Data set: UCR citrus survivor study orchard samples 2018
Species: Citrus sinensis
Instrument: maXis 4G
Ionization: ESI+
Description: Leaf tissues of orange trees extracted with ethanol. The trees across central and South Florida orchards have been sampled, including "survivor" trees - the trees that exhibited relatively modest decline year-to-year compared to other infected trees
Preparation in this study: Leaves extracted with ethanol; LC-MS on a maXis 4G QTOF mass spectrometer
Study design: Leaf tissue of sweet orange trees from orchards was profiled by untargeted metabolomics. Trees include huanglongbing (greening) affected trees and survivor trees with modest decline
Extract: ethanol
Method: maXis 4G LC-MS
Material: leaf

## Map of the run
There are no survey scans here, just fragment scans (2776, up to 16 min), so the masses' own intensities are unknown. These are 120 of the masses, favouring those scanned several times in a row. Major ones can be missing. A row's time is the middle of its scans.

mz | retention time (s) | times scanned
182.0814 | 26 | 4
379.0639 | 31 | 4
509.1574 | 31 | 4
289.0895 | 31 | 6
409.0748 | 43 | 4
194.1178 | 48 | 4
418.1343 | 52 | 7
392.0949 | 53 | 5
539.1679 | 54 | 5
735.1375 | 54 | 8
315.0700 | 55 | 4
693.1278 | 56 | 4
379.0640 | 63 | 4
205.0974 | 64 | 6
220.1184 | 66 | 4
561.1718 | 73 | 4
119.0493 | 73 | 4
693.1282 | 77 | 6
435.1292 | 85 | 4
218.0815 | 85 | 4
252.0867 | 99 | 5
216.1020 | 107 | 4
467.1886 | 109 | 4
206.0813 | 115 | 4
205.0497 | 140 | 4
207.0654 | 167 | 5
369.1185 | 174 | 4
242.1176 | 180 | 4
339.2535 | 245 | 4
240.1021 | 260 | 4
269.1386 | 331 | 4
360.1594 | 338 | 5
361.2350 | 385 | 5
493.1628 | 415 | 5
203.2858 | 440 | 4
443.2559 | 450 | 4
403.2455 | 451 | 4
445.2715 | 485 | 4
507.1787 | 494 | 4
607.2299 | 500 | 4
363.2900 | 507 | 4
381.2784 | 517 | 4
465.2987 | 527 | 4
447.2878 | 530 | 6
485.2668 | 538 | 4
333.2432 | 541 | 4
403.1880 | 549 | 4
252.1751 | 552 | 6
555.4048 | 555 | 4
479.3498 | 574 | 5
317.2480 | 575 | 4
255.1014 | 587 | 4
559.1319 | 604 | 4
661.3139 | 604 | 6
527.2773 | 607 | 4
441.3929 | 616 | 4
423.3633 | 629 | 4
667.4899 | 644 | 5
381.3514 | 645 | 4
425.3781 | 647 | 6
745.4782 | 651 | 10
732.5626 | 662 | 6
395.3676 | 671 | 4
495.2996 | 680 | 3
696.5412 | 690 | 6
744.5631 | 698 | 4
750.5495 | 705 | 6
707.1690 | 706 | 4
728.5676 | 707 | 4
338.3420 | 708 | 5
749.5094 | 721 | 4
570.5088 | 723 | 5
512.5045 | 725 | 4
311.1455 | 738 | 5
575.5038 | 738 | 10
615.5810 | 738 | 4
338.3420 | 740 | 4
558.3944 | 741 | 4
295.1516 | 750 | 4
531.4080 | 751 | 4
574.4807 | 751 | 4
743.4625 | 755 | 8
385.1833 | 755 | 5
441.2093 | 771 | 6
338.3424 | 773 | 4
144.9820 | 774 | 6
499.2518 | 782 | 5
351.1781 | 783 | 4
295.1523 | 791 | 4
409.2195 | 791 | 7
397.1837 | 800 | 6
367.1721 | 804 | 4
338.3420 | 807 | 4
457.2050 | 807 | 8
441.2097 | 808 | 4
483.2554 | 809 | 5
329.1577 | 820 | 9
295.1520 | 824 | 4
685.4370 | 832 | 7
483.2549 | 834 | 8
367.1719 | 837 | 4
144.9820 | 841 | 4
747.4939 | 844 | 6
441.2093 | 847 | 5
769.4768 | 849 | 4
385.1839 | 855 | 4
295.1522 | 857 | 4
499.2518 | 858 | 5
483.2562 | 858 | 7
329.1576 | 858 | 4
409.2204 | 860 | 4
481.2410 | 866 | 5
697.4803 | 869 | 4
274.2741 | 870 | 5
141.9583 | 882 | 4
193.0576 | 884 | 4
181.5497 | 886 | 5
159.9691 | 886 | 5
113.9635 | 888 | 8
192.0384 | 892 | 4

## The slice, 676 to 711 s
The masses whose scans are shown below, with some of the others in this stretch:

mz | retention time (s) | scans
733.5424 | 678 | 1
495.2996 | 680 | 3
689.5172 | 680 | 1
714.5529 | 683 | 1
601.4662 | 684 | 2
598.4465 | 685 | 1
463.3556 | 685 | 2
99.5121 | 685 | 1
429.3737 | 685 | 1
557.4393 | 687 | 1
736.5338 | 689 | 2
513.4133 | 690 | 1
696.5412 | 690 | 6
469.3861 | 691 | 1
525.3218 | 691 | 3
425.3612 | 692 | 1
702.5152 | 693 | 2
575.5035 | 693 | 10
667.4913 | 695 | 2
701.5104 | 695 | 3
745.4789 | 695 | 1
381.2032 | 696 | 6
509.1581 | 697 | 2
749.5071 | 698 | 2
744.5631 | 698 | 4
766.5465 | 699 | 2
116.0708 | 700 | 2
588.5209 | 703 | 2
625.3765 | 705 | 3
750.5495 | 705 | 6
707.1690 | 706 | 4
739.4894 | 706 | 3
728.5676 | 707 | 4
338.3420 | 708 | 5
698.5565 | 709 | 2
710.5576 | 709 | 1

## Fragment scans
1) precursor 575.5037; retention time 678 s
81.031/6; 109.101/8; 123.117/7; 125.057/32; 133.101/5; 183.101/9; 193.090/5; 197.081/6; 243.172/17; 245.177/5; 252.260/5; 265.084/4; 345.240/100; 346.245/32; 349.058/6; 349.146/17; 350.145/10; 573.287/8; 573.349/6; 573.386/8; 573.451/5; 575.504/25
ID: Low-mass fragments fit 123.117 C9H15+, 109.101 C8H13+. No formula scored well. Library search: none.

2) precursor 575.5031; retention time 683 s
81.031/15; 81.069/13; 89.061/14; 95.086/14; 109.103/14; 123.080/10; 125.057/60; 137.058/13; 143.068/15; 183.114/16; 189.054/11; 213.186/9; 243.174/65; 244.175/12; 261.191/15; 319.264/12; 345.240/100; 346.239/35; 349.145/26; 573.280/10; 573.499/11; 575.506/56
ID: Low-mass fragments fit 123.080 C8H11O+, 95.086 C7H11+, 81.069 C6H9+. No formula scored well. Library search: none.

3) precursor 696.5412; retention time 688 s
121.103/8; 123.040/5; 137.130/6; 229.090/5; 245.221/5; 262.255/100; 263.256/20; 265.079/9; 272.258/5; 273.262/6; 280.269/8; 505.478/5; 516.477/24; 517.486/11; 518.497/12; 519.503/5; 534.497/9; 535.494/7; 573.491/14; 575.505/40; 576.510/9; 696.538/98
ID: Ion formula C40H74NO8+; adduct and structure open. A better scan would help confirm this.

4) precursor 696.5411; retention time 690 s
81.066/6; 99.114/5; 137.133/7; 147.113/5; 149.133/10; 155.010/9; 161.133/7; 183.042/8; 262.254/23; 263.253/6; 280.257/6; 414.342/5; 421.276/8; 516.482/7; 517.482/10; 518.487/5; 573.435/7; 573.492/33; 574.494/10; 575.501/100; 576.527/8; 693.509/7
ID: Best ion formula, uncertain: C40H74NO8+. A better scan would help confirm this. Estimated probability 0.78.
Fragment ions:
- m/z 137.133 C10H17+
- m/z 161.133 C12H17+
- m/z 517.482 C31H65O5+
- m/z 573.435 C32H61O8+
- m/z 575.501 C37H67O4+

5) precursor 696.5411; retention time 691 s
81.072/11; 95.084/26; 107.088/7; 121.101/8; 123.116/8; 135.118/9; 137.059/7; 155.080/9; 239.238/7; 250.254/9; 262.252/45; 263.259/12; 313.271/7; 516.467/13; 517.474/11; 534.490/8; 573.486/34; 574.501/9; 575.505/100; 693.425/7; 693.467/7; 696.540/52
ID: Best ion formula, uncertain: C40H74NO8+. Estimated probability 0.80.
Fragment ions:
- m/z 121.101 C9H13+
- m/z 123.116 C9H15+
- m/z 137.059 C8H9O2+
- m/z 262.252 C18H32N+
- m/z 516.467 C38H60+•
- m/z 517.474 C38H61+
- m/z 534.490 C34H64NO3+
- m/z 573.486 C37H65O4+
- m/z 574.501 C33H68NO6+
- m/z 575.505 C37H67O4+
- m/z 696.540 C40H74NO8+ (precursor)

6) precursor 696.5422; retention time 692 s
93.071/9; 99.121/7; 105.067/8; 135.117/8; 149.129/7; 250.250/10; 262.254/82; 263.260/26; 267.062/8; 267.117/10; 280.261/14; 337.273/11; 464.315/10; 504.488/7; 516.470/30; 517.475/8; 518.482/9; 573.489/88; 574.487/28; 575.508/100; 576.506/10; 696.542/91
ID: Ion formula C40H74NO8+; adduct and structure open.

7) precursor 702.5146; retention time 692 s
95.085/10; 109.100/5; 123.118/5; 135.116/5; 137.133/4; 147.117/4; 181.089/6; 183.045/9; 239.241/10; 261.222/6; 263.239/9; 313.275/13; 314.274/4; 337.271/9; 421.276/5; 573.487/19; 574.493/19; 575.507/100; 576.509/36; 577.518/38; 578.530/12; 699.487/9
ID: Ion formula C39H74O8P+; adduct and structure open. What was isolated is the M+1 isotope of that ion.

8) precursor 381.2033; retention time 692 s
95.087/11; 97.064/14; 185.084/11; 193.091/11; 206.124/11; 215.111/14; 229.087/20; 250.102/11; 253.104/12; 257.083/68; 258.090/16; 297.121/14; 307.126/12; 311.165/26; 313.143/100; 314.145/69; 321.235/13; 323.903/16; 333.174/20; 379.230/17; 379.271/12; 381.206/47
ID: Best ion formula, uncertain: C22H30NaO4+. Some main peaks are unassigned, so the spectrum may be mixed.

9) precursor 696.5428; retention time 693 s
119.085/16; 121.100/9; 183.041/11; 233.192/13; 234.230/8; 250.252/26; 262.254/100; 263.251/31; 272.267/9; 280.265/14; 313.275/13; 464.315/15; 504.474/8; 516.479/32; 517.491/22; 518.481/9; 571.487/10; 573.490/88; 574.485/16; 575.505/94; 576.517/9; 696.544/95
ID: Ion formula C40H74NO8+; adduct and structure open. A better scan would help confirm this.

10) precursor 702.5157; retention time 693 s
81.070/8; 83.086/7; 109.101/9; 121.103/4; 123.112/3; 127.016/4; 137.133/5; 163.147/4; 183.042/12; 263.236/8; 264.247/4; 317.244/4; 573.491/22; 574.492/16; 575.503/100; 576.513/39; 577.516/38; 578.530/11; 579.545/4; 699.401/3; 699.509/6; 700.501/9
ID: [M+H]+ of C39H73O8P; a weak lead is CCCCCC=CCC=CCCCCCCCC(=O)OCC(COP(=O)(O)OCC)OC(=O)CCCCCCCCCCCCCCC or something close to it. Estimated probability 0.52. Likely class: Glycerophospholipids. What was isolated is the M+1 isotope of that ion.

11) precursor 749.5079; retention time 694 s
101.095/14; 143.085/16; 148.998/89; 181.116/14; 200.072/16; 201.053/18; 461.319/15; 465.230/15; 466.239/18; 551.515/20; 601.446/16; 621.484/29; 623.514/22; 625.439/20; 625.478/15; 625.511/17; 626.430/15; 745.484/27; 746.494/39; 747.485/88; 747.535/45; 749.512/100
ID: Best ion formula, uncertain: C41H75NaO8P+. This ion alone may not settle the call.

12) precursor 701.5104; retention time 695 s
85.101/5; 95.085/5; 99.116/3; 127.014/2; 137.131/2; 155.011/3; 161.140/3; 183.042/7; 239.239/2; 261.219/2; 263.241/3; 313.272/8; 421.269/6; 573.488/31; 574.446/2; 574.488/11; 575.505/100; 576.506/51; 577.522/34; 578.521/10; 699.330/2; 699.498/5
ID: [M+H]+ of C39H73O8P; a weak lead is CCCCCC=CCC=CCCCCCCCC(=O)OCC(COP(=O)(O)OCC)OC(=O)CCCCCCCCCCCCCCC or something close to it. Estimated probability 0.53. Likely class: Glycerophospholipids.
Fragment ions:
- m/z 85.101 C6H13+
- m/z 95.085 C7H11+
- m/z 183.042 C5H12O5P+
- m/z 313.272 C19H37O3+
- m/z 421.269 C21H42O6P+
- m/z 573.488 C37H65O4+
- m/z 575.505 C37H67O4+

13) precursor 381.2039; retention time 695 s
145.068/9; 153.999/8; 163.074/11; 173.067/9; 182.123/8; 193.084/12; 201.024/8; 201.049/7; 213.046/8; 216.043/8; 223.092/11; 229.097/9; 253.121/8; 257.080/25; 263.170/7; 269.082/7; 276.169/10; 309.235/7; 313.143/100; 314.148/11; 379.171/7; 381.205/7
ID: Best ion formula, uncertain: C22H30NaO4+.

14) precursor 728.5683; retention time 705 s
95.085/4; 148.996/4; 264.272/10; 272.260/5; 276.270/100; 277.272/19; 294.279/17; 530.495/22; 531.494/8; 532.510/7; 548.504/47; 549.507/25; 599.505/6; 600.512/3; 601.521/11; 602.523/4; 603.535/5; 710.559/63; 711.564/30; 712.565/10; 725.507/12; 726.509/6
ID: Lipid HexCer 35:2;O3 (C41H77NO9, [M+H]+); chains and positions are not fixed. Estimated probability 0.95.
Fragment ions:
- m/z 276.270 C19H34N+
- m/z 294.279 C19H36NO+
- m/z 530.495 C35H64NO2+
- m/z 531.494 C39H63+
- m/z 532.510 C35H66NO2+
- m/z 548.504 C35H66NO3+
- m/z 599.505 C39H67O4+
- m/z 601.521 C39H69O4+
- m/z 603.535 C39H71O4+
- m/z 710.559 C41H76NO8+

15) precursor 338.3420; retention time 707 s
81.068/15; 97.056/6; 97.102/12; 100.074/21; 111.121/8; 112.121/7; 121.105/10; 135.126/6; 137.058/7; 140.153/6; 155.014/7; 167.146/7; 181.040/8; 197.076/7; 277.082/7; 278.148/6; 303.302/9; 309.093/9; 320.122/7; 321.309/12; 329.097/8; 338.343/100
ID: Ion formula C22H44NO+; adduct and structure open. A better scan would help confirm this.

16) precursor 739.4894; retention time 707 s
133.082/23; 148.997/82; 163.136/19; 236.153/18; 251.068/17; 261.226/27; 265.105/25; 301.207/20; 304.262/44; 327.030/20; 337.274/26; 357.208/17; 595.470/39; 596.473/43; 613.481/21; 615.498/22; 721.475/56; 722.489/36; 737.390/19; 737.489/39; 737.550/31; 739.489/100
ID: Best ion formula, uncertain: C39H73NaO9P+. This ion alone may not settle the call. Estimated probability 0.53.
Fragment ions:
- m/z 148.997 C2H7NaO4P+
- m/z 337.274 C21H37O3+
- m/z 615.498 C37H68NaO5+
- m/z 721.475 C39H71NaO8P+
- m/z 722.489 C39H72NaO8P+•
- m/z 739.489 C39H73NaO9P+ (precursor)

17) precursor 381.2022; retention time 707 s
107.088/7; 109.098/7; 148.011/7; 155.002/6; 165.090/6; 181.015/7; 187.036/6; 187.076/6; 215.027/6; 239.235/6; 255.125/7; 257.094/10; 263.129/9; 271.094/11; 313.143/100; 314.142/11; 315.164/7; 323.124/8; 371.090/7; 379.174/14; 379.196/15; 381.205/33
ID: Best ion formula, uncertain: C22H30NaO4+. A better scan would help confirm this.

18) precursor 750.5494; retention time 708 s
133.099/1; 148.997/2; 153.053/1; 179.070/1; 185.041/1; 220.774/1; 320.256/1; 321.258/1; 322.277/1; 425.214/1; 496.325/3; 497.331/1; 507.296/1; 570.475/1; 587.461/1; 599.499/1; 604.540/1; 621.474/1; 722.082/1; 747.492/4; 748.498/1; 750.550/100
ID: Appears at about the same time as scan 14, and together they fit one molecule, C41H77NO9, as [M+H]+ there and [M+Na]+ here. The ion is then C41H77NNaO9+.

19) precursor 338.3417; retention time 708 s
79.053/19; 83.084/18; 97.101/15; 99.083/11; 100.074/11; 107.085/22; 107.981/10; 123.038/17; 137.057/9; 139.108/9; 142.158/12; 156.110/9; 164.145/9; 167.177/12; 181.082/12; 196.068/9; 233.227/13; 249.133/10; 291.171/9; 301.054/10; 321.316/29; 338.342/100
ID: Tentatively the lipid FA 22:1 amide (C22H43NO, [M+H]+).

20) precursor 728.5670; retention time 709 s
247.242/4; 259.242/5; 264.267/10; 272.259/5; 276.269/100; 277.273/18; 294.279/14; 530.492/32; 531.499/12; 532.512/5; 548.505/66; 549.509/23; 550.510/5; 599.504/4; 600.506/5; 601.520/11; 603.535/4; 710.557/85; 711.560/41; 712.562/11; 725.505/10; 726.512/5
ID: Lipid HexCer 35:2;O3 (C41H77NO9, [M+H]+); chains and positions are not fixed. Estimated probability 0.96.
Fragment ions:
- m/z 259.242 C19H31+
- m/z 264.267 C18H34N+
- m/z 272.259 C16H34NO2+
- m/z 276.269 C19H34N+
- m/z 294.279 C19H36NO+
- m/z 530.492 C35H64NO2+
- m/z 548.505 C35H66NO3+
- m/z 599.504 C39H67O4+
- m/z 601.520 C39H69O4+
- m/z 710.557 C41H76NO8+

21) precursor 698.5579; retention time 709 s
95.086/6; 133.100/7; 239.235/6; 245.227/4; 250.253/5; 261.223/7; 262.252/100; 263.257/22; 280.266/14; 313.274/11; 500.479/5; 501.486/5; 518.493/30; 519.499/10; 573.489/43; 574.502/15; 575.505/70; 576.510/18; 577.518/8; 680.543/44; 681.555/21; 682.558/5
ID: C40H76NO8+; most likely C40H75NO8 as [M+H]+. No structure assigned. Estimated probability 0.90. Likely class: Sphingolipids. A better scan would help confirm this.
Fragment ions:
- m/z 95.086 C7H11+
- m/z 133.100 C10H13+
- m/z 239.235 C16H31O+
- m/z 245.227 C18H29+
- m/z 250.253 C17H32N+
- m/z 262.252 C18H32N+
- m/z 313.274 C19H37O3+
- m/z 501.486 C31H65O4+
- m/z 518.493 C34H64NO2+
- m/z 573.489 C37H65O4+
- m/z 574.502 C33H68NO6+
- m/z 575.505 C37H67O4+
- m/z 577.518 C37H69O4+
- m/z 680.543 C40H74NO7+
- m/z 681.555 C40H75NO7+•

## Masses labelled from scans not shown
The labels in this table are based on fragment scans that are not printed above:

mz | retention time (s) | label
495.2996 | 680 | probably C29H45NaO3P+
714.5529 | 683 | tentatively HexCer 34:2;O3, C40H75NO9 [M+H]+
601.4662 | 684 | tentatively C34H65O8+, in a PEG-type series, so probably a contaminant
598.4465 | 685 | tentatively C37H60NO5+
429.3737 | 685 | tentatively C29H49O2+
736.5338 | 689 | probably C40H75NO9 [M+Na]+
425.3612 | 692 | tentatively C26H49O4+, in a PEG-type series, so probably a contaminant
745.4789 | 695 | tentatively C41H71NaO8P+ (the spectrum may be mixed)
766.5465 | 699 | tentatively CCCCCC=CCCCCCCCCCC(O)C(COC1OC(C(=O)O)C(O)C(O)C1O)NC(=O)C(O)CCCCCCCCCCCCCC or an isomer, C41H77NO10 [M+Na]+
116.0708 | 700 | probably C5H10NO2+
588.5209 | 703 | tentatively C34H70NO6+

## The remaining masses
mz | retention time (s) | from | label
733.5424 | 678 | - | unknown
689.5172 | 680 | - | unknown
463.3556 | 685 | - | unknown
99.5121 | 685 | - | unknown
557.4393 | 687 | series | probably an ethoxylated polymer, one of a series with steps of C2H4O
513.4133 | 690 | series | probably an ethoxylated polymer, one of a series with steps of C2H4O
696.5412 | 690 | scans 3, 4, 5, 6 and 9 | probably C40H74NO8+
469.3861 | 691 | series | probably an ethoxylated polymer, one of a series with steps of C2H4O
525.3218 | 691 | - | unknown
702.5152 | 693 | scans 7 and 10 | perhaps an isotope peak of C39H74O8P+
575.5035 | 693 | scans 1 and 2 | unknown
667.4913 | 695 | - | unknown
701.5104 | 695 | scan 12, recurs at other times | tentatively CCCCCC=CCC=CCCCCCCCC(=O)OCC(COP(=O)(O)OCC)OC(=O)CCCCCCCCCCCCCCC or an isomer, C39H73O8P [M+H]+ (perhaps background, or a peak's tail)
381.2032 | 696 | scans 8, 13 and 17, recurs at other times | tentatively C22H30NaO4+ (the spectrum may be mixed) (perhaps background, or a peak's tail)
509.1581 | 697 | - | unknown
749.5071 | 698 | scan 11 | tentatively C41H75NaO8P+
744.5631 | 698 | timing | probably [M+H]+ of the molecule that gives 766.5465 (C41H77NO10)
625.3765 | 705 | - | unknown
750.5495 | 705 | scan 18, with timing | probably [M+Na]+ of the molecule that gives 728.5676 (HexCer 35:2;O3)
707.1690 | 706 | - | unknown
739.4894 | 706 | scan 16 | tentatively C39H73NaO9P+
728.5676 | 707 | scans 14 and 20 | HexCer 35:2;O3, C41H77NO9 [M+H]+
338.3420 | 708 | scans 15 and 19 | tentatively FA 22:1 amide, C22H43NO [M+H]+, usually a lab contaminant
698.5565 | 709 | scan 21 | probably C40H75NO8 [M+H]+
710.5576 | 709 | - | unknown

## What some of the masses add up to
- At 699 s, 2 masses probably come from one molecule, tentatively CCCCCC=CCCCCCCCCCC(O)C(COC1OC(C(=O)O)C(O)C(O)C1O)NC(=O)C(O)CCCCCCCCCCCCCC or an isomer (C41H77NO10): 766.5465 [M+Na]+ and 744.5631 [M+H]+.
- At 707 s, 2 masses probably come from one molecule, HexCer 35:2;O3 (C41H77NO9): 728.5676 [M+H]+ and 750.5495 [M+Na]+.